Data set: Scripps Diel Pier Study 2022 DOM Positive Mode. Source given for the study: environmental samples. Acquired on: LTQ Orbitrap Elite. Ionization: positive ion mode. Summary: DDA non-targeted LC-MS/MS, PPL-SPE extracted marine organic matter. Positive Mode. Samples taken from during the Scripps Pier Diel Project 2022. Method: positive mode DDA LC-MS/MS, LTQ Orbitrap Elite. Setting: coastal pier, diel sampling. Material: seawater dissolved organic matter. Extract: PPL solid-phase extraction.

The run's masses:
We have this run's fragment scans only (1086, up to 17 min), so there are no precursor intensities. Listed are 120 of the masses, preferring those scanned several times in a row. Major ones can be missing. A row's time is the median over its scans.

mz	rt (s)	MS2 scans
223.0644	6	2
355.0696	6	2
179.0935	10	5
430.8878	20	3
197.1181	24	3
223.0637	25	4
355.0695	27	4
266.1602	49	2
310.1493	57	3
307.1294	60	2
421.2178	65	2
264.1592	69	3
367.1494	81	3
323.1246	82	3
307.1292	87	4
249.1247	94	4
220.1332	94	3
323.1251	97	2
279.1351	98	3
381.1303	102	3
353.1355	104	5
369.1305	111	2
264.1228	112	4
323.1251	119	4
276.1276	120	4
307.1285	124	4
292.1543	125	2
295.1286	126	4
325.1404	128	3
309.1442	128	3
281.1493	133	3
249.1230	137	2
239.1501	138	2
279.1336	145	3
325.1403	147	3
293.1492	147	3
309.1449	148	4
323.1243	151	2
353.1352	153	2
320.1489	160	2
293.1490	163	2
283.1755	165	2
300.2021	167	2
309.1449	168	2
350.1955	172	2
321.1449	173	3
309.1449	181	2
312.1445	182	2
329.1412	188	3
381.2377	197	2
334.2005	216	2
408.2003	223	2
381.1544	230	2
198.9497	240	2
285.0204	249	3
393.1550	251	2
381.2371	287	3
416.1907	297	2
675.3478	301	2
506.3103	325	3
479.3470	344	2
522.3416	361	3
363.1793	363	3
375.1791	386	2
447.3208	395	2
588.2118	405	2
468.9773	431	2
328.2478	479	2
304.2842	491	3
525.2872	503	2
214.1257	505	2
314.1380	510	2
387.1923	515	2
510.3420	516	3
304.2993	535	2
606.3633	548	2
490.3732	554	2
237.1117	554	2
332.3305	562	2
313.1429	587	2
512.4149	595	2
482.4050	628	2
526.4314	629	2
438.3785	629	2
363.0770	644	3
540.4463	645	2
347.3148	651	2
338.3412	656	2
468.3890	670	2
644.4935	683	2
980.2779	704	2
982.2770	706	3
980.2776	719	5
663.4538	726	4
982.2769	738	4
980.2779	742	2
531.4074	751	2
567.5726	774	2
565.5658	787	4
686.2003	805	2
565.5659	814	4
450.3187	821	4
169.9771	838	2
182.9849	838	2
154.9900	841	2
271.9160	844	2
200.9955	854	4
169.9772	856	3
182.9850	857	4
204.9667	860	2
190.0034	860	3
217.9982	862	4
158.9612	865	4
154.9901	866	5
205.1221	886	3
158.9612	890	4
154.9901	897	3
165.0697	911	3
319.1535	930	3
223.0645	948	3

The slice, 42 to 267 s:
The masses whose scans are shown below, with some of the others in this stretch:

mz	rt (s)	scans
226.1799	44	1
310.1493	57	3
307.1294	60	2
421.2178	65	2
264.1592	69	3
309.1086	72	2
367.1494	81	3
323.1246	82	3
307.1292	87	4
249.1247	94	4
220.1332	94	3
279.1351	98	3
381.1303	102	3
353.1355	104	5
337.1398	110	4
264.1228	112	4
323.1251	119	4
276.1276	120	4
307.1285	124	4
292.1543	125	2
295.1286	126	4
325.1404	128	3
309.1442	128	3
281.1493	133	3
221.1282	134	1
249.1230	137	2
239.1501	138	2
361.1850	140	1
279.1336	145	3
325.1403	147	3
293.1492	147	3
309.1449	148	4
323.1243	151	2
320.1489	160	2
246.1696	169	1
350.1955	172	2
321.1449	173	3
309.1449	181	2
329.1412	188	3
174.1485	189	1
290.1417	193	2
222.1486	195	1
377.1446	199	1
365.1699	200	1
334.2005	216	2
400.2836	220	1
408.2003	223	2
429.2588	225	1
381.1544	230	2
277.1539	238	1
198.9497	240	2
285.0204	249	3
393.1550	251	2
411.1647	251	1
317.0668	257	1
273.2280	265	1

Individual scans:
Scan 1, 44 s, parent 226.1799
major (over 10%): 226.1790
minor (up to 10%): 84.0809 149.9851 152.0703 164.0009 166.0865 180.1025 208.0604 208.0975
Ion formula probably C13H24NO2+.

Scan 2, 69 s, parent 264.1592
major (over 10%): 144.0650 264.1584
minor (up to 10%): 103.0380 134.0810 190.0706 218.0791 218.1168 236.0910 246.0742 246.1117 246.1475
The ion is C15H22NO3+.

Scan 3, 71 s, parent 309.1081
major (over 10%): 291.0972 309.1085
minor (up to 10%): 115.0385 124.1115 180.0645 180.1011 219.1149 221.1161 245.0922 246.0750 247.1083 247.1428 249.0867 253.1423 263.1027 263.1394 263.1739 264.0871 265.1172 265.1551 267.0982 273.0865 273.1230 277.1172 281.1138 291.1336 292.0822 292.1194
The ion is C14H17N2O6+.
Possible structures (probability): Indicaxanthin, O=C([O-])C1=CC(=CC=[N+]2CCCC2C(=O)O)CC(C(=O)O)N1 as [M+H]+ (0.21) | O=C(O)C1=NC(C(=O)O)CC(C=CNC(CCCO)C(=O)O)=C1 as [M+H-H2O]+ (0.04) | not listed (0.75)

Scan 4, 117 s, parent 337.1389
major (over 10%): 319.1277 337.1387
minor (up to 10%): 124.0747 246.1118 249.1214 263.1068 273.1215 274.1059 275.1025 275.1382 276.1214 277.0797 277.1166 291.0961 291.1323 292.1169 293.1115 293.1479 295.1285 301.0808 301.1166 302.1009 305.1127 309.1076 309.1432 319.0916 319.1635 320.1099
Ion formula probably C16H21N2O6+.

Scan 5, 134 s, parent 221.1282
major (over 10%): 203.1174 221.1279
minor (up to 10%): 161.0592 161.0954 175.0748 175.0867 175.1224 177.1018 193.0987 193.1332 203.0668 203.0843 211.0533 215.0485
The ion is C12H17N2O2+.

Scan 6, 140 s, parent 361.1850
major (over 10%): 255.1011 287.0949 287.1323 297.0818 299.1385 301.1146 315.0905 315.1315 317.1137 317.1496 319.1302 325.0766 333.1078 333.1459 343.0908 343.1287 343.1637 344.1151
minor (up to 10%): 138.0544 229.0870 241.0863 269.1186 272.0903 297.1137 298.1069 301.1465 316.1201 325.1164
By mass alone: 138.0544 C7H8NO2+.

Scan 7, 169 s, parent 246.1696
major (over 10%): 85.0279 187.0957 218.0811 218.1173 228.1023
The ion is C12H24NO4+.

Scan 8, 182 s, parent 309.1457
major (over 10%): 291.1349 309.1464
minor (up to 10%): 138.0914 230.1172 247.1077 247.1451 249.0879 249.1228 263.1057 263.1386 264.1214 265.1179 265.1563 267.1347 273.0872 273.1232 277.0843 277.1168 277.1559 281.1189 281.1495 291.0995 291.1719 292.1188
Mass differences fit H2O to 291.1349, C2H2O to 267.1347, CH2O2 to 263.1386.

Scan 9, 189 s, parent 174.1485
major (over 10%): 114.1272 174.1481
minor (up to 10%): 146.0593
C9H20NO2+; most likely C9H19NO2 as [M+H]+. No structure assigned. Class: Carboxylic acids and derivatives.
Possible structures for C9H19NO2 [M+H]+ (probability): 3-(hexylamino)propanoic acid, CCCCCCNCCC(=O)O (0.09) | Imagabalin, CCCC(C)CC(N)CC(=O)O (0.07) | not listed (0.84)

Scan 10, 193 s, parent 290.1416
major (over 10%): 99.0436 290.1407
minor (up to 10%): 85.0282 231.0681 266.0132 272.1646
The ion is C13H24NO4S+.

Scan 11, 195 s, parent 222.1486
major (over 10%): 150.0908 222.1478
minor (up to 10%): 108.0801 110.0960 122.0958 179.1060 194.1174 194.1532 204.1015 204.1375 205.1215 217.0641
The ion is C13H20NO2+.

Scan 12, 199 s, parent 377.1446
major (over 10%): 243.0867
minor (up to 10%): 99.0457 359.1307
Neutral formula C17H20N4O6 ([M+H]+); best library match Riboflavin, SMILES Cc1cc2nc3c(=O)[nH]c(=O)nc-3n(CC(O)C(O)C(O)CO)c2cc1C. Compound class: Pteridines and derivatives.

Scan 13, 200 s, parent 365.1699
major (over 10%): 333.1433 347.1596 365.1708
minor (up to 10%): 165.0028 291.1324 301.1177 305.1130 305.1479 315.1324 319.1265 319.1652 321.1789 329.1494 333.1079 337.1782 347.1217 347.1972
The ion is C18H25N2O6+.

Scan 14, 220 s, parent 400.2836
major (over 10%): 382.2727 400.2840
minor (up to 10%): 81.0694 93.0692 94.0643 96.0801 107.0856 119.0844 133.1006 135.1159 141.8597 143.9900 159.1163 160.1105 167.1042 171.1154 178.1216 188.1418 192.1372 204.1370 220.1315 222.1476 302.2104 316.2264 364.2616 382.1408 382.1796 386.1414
The ion is C25H38NO3+.

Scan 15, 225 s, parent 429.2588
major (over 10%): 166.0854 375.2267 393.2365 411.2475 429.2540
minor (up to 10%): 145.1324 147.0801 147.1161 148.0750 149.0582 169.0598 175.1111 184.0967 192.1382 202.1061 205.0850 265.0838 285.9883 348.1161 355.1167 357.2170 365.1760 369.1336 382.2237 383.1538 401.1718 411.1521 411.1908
C21H37N2O7+; most likely C21H36N2O7 as [M+H]+. No structure assigned.

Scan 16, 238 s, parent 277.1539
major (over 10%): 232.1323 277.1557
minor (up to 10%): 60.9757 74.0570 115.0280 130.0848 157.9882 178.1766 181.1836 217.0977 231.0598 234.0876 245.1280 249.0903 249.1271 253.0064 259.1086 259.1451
Mass differences fit CH4O to 245.1280, CH3NO to 232.1323.

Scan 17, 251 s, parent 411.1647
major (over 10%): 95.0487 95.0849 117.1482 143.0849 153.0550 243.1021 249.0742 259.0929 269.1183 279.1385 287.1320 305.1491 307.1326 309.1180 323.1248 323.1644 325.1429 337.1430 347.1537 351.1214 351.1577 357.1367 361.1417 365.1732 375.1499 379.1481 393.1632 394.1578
By mass alone: 143.0849 C11H11+, 95.0849 C7H11+, 95.0487 C6H7O+.

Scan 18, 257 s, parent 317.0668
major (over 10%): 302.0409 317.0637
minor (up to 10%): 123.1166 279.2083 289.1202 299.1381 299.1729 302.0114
Ranked ion formulas (unconfirmed): C17H17O2S2+, score 0.19.

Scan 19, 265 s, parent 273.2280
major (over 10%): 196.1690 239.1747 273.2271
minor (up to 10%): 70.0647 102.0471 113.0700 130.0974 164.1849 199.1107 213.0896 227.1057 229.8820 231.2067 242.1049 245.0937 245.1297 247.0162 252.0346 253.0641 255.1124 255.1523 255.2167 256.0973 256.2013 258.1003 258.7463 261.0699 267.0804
The ion is C13H29N4O2+.
Possible structures for C13H28N4O2 [M+H]+ (probability): CCCCCCCNC(CCCNC(=N)N)C(=O)O (0.33) | CCCCCC(C)NC(CCCNC(=N)N)C(=O)O (0.11) | not listed (0.56)

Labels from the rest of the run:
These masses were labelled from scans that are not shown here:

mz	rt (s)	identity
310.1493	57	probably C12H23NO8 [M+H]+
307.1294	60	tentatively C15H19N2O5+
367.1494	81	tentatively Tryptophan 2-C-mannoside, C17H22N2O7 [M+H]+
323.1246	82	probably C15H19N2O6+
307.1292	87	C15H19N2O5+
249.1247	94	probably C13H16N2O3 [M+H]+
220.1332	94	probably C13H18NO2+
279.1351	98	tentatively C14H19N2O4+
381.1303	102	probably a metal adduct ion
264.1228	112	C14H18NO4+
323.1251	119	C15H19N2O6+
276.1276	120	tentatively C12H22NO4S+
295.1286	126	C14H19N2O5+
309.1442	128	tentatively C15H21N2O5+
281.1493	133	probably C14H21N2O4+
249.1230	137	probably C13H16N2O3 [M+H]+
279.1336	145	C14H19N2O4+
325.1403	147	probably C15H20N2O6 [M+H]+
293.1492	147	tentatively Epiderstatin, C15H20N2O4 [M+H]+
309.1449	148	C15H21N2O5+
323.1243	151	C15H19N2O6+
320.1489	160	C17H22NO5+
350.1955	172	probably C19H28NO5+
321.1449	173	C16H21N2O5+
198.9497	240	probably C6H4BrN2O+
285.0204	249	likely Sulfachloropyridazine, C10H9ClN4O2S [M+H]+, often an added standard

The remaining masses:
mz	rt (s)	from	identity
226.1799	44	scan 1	tentatively C13H24NO2+
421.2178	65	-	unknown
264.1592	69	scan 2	C15H22NO3+
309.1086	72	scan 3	C14H17N2O6+
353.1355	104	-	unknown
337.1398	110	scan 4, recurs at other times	tentatively C16H21N2O6+ (perhaps background, or a peak's tail)
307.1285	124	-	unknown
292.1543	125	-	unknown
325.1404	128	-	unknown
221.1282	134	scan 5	C12H17N2O2+
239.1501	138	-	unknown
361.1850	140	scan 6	unknown
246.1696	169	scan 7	C12H24NO4+
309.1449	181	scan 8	unknown
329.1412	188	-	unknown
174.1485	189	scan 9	probably C9H19NO2 [M+H]+
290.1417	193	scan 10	C13H24NO4S+
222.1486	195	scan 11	C13H20NO2+
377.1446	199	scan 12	putatively Riboflavin, C17H20N4O6 [M+H]+
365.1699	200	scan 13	C18H25N2O6+
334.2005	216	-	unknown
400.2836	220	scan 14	C25H38NO3+
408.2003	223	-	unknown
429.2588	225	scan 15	probably C21H36N2O7 [M+H]+
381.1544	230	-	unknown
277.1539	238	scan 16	unknown
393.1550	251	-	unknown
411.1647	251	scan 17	unknown
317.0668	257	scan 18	unknown
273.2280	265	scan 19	C13H29N4O2+